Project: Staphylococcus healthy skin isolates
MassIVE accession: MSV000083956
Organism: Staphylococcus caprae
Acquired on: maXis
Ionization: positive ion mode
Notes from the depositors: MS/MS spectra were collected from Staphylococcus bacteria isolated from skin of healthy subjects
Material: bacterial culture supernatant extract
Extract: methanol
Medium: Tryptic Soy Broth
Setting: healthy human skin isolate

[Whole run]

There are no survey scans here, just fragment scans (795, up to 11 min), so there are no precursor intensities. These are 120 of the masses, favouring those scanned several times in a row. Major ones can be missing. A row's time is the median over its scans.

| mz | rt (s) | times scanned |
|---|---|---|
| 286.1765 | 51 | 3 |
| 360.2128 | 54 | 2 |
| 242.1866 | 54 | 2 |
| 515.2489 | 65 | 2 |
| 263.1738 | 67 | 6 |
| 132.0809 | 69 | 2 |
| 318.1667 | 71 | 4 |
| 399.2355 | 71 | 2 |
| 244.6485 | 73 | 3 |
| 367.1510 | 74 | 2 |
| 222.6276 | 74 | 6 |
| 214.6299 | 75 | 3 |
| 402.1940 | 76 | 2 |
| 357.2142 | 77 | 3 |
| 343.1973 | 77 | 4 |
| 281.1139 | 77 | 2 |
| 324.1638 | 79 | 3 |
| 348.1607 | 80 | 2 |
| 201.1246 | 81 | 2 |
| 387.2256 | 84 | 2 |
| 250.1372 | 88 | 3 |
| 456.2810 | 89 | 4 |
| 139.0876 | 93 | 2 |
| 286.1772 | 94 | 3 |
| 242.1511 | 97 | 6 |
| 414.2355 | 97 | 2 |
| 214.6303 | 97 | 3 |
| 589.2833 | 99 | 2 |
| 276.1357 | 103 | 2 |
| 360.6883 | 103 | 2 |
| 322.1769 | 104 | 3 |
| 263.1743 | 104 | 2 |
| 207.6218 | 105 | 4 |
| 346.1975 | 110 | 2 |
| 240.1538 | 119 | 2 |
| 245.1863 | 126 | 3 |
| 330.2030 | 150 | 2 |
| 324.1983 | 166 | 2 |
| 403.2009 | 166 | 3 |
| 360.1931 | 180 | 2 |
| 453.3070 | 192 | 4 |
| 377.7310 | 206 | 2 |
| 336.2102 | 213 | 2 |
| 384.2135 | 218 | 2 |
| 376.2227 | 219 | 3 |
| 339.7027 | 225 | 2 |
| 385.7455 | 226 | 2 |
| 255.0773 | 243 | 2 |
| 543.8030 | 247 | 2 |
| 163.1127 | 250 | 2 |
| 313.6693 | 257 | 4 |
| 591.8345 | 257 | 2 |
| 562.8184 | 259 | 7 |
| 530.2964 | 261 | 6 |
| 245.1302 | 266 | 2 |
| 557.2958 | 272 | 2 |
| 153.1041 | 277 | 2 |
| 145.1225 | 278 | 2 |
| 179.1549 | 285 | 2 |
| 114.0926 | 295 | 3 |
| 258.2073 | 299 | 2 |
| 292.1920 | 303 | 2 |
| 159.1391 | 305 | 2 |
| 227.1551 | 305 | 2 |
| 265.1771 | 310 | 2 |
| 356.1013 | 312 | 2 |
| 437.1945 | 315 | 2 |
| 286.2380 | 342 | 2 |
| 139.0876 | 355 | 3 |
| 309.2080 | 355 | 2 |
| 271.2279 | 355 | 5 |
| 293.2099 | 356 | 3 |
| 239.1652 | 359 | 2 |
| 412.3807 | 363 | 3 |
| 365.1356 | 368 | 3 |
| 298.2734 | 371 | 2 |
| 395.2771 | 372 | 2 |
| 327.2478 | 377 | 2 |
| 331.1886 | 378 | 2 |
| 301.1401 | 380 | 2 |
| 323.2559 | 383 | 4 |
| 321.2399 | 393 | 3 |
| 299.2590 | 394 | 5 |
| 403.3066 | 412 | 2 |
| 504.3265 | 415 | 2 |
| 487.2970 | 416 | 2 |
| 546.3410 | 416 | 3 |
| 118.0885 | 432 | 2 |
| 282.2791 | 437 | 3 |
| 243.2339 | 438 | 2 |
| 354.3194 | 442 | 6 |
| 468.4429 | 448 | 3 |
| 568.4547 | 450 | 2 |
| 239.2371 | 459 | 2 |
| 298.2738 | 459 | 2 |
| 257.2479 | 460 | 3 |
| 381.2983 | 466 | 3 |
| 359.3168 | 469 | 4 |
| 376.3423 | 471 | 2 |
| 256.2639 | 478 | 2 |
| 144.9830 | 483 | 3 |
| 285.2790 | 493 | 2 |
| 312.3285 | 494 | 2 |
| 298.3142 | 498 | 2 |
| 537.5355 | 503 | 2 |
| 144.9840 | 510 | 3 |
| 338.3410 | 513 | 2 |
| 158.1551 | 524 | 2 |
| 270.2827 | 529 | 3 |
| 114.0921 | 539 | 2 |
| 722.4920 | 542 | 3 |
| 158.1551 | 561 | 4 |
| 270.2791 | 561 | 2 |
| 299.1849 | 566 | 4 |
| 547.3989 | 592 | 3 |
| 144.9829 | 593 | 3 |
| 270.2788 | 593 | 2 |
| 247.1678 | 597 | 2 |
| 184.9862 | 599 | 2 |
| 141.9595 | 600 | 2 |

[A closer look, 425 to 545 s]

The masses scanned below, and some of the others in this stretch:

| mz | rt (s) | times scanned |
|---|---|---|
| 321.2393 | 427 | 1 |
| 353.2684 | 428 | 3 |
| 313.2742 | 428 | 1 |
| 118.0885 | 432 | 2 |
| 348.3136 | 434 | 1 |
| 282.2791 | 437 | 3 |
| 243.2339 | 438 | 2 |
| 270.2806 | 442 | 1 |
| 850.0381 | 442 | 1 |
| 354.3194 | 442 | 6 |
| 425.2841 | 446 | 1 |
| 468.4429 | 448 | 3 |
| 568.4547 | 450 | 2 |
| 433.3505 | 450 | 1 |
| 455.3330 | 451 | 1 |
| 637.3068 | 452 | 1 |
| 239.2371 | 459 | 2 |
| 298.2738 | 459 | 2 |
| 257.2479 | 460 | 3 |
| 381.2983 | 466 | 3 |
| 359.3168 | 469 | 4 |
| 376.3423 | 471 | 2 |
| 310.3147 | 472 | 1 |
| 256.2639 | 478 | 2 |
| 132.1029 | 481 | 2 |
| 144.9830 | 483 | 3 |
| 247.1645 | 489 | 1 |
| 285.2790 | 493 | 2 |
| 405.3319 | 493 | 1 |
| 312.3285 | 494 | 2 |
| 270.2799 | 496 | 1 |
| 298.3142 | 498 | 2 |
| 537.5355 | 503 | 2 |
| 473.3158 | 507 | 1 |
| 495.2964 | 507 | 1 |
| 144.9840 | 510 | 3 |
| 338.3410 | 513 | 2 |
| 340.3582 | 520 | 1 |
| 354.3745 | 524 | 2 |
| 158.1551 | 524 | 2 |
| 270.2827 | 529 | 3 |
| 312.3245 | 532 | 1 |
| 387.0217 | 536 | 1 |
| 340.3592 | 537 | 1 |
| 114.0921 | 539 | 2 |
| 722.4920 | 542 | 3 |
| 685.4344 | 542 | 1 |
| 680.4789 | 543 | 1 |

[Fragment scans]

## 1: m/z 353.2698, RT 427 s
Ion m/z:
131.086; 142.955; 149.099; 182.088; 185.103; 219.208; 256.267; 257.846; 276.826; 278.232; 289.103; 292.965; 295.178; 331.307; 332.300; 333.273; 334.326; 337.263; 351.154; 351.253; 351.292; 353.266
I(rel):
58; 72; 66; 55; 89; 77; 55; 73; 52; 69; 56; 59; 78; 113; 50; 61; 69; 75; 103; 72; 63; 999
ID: Best ion formula, uncertain: C19H38NaO4+. This ion alone may not settle the call.

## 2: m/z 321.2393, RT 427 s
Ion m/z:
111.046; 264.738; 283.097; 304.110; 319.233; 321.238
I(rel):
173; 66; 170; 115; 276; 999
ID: The ion is C18H34NaO3+. This ion alone may not settle the call.

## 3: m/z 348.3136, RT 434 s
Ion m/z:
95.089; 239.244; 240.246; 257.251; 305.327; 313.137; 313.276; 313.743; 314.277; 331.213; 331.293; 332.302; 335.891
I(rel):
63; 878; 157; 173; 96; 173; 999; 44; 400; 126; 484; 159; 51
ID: The ion is C19H42NO4+. This scan alone may not settle the call.

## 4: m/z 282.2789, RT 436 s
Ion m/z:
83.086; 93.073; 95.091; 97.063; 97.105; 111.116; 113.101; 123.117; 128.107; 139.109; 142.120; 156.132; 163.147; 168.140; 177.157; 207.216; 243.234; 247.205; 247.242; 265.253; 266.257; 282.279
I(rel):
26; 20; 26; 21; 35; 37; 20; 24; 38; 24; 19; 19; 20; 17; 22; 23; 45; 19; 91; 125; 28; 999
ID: The ion is C18H36NO+.

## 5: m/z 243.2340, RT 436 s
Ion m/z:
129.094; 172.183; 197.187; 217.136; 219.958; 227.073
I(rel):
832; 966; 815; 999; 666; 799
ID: Best ion formula, uncertain: C15H31O2+. This scan alone may not settle the call.

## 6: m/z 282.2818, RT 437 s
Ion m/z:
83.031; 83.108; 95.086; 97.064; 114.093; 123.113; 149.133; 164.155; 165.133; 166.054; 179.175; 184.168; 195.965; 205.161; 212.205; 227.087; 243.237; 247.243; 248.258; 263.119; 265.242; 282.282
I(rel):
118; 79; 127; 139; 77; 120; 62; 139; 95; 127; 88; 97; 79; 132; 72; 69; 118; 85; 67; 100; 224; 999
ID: The ion is C18H36NO+. This scan alone may not settle the call.

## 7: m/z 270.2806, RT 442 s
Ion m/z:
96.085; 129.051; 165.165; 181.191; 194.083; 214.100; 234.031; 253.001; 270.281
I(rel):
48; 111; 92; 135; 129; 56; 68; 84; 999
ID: Best ion formula, uncertain: C17H36NO+. This scan alone may not settle the call.

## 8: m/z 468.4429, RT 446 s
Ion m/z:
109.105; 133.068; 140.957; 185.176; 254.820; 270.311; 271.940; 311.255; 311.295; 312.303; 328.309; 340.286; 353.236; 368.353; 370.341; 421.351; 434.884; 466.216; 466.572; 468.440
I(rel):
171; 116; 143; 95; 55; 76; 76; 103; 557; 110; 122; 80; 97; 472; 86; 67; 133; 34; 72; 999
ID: Best ion formula, uncertain: C29H58NO3+. This scan alone may not settle the call. Confidence 0.67.
Assigned peaks:
- 468.440 C29H58NO3+ (precursor)
- 368.353 C23H46NO2+
- 340.286 C20H38NO3+
- 311.295 C20H39O2+
- 311.255 C19H35O3+

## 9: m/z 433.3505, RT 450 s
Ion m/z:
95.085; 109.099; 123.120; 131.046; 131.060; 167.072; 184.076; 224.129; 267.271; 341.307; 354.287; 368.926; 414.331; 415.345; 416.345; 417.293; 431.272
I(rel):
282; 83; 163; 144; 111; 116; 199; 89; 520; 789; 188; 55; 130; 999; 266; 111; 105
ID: Best ion formula, uncertain: C24H49O6+. Confidence 0.51.
Assigned peaks:
- 415.345 C24H47O5+
- 341.307 C21H41O3+
- 267.271 C18H35O+
- 167.072 C9H11O3+
- 95.085 C7H11+
Structure candidates for C24H48O6 [M+H]+, most likely first:
- 3-(2,3-Dihydroxypropoxy)-2-hydroxypropyl stearate, CCCCCCCCCCCCCCCCCC(=O)OCC(O)COCC(O)CO 0.43
- other 0.57

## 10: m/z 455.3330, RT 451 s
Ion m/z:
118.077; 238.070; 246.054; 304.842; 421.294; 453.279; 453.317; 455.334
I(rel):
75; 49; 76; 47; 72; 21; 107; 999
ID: Best ion formula, uncertain: C24H48NaO6+. This ion alone may not settle the call.

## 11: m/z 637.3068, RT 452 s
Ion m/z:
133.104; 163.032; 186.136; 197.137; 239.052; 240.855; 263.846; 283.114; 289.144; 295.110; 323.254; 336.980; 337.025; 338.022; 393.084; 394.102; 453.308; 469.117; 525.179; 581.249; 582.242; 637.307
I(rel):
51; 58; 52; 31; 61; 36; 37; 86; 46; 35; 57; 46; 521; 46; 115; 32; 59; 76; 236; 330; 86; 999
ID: Best ion formula, uncertain: C33H51O8P2+. Confidence 0.58.
Assigned peaks:
- 637.307 C33H51O8P2+ (precursor)
- 525.179 C25H35O8P2+
- 469.117 C21H27O8P2+
- 393.084 C15H23O8P2+
Structure candidates for C33H50O8P2 [M+H]+, most likely first:
- CC(C)(C)c1ccc(OP2(=O)OCC3(CO2)COP(=O)(Oc2ccc(C(C)(C)C)cc2C(C)(C)C)OC3)c(C(C)(C)C)c1 0.47
- other 0.53

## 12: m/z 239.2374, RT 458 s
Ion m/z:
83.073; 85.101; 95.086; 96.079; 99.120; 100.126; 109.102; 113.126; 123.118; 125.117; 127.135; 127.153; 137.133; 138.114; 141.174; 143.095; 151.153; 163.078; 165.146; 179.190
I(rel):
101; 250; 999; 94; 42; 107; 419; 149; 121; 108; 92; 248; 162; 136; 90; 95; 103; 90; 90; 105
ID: Best ion formula, uncertain: C16H31O+. Confidence 0.60.
Assigned peaks:
- 137.133 C10H17+
- 123.118 C9H15+
- 109.102 C8H13+
- 95.086 C7H11+
- 85.101 C6H13+

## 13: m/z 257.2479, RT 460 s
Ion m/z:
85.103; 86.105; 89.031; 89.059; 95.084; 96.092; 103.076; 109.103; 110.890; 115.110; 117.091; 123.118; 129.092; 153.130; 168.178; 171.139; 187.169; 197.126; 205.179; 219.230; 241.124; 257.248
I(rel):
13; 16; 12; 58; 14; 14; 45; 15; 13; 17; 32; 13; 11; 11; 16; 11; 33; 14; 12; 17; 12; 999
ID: Best ion formula, uncertain: C16H33O2+. Confidence 0.86.
Assigned peaks:
- 257.248 C16H33O2+ (precursor)
- 187.169 C11H23O2+
- 171.139 C10H19O2+
- 129.092 C7H13O2+
- 123.118 C9H15+
- 117.091 C6H13O2+
- 115.110 C7H15O+
- 103.076 C5H11O2+
- 95.084 C7H11+
Structure candidates for C16H32O2 [M+H]+, most likely first:
- Methyl pentadecanoate, CCCCCCCCCCCCCCC(=O)OC 0.10
- Palmitic acid, CCCCCCCCCCCCCCCC(=O)O 0.05
- Ethyl myristate, CCCCCCCCCCCCCC(=O)OCC 0.05
- 9,13-dimethyltetradecanoic acid, CC(C)CCCC(C)CCCCCCCC(=O)O 0.04
- other 0.76

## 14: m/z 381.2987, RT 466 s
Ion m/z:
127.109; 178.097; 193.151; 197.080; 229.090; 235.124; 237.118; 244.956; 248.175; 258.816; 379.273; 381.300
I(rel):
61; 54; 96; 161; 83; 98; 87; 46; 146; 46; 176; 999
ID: The ion is C21H42NaO4+. This ion alone may not settle the call.

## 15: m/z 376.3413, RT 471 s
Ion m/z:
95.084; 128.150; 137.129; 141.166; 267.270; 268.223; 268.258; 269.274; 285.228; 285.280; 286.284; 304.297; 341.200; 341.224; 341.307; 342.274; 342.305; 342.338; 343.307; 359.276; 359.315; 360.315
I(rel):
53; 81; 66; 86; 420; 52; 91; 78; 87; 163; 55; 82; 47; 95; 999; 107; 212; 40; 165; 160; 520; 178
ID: A weak lead: MG 18:0, C21H42O4, [M+NH4]+. Confidence 0.62.
Assigned peaks:
- 359.315 C21H43O4+
- 341.307 C21H41O3+
- 304.297 C21H38N+
- 285.280 C18H37O2+
- 267.270 C18H35O+
- 95.084 C7H11+

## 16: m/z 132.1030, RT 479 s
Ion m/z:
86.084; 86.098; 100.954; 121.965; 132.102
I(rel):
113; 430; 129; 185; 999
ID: Likely formula C6H13NO2 ([M+H]+, ion C6H14NO2+). This scan alone may not settle the call. Confidence 0.79.
Assigned peaks:
- 132.102 C6H14NO2+ (precursor)
- 86.098 C5H12N+
Structure candidates for C6H13NO2 [M+H]+, most likely first:
- Isoleucine, CCC(C)C(N)C(=O)O 0.27
- Leucine, CC(C)CC(N)C(=O)O 0.04
- other 0.69

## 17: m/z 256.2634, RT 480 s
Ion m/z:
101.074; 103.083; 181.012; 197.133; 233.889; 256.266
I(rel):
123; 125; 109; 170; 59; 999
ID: Best ion formula, uncertain: C16H34NO+.

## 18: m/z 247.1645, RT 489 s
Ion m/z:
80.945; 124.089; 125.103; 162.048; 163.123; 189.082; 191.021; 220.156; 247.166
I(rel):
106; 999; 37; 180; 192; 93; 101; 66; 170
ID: Best ion formula, uncertain: C12H19N6+. This scan alone may not settle the call. Much of the strong signal is not assigned to this ion.

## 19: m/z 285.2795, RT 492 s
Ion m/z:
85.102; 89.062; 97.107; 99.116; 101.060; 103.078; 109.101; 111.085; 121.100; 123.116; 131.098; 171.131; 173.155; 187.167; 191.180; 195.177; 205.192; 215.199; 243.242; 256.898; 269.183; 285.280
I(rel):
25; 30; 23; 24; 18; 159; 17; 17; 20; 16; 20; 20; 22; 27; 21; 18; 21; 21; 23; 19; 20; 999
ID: Best ion formula, uncertain: C18H37O2+.

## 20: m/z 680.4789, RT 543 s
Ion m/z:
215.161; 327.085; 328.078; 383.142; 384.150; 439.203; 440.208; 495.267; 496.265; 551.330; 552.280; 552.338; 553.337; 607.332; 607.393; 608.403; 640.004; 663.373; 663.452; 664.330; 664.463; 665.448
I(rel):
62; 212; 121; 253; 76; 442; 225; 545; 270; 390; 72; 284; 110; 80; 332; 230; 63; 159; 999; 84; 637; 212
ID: The ion is C42H67NO4P+. Confidence 0.94.
Assigned peaks:
- 663.452 C42H64O4P+
- 607.393 C38H56O4P+
- 551.330 C34H48O4P+
- 496.265 C29H39NO4P+
- 495.267 C30H40O4P+
- 439.203 C26H32O4P+
- 383.142 C22H24O4P+

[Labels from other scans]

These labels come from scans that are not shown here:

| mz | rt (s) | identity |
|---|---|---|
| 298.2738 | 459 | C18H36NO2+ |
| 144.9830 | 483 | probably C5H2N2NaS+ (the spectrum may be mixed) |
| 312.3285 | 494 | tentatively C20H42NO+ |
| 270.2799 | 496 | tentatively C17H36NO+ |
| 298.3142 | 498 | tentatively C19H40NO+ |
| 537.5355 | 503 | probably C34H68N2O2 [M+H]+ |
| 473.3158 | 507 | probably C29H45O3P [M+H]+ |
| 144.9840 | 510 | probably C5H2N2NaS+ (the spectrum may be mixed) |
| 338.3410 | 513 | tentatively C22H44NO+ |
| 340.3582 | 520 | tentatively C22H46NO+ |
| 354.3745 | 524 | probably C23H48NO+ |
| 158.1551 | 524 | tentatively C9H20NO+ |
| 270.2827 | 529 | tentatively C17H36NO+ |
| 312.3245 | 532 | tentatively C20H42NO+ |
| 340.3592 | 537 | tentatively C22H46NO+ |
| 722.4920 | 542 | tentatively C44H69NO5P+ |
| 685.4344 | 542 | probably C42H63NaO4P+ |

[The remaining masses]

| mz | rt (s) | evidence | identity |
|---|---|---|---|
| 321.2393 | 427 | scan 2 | probably C18H34NaO3+ |
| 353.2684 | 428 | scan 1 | tentatively C19H38NaO4+ |
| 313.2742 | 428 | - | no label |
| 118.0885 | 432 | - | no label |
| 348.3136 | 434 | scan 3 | probably C19H42NO4+ |
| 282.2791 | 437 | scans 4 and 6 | probably C18H36NO+ |
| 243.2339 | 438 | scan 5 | tentatively C15H31O2+ |
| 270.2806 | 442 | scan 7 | tentatively C17H36NO+ |
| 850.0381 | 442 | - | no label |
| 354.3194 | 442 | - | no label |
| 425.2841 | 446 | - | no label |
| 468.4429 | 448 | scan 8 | tentatively C29H58NO3+ |
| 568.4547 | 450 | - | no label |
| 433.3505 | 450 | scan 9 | tentatively C24H49O6+ |
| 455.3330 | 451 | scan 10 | tentatively C24H48NaO6+ |
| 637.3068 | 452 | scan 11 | tentatively C33H51O8P2+ |
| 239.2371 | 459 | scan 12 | tentatively C16H31O+ |
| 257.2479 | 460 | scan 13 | tentatively C16H33O2+ |
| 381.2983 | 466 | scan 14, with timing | probably [M+Na]+ of the molecule that gives 376.3423 (tentatively MG 18:0) |
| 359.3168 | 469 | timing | probably [M+H]+ of the molecule that gives 376.3423 (tentatively MG 18:0) |
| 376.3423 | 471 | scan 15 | tentatively MG 18:0, C21H42O4 [M+NH4]+ |
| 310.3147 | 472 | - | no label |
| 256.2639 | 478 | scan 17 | tentatively C16H34NO+ |
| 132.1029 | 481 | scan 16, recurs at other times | probably C6H13NO2 [M+H]+ (perhaps background, or a peak's tail) |
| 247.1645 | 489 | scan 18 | tentatively C12H19N6+ (the spectrum may be mixed) |
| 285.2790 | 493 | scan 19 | tentatively C18H37O2+ |
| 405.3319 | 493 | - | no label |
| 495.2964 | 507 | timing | probably [M+Na]+ of the molecule that gives 473.3158 (C29H45O3P) |
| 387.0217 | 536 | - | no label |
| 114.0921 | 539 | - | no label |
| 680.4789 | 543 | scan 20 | C42H67NO4P+ |

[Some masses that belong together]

- At 471 s, 3 masses probably come from one molecule, tentatively MG 18:0 (C21H42O4): 376.3423 [M+NH4]+, 359.3168 [M+H]+ and 381.2983 [M+Na]+.
- At 507 s, 2 masses probably come from one molecule, C29H45O3P: 473.3158 [M+H]+ and 495.2964 [M+Na]+.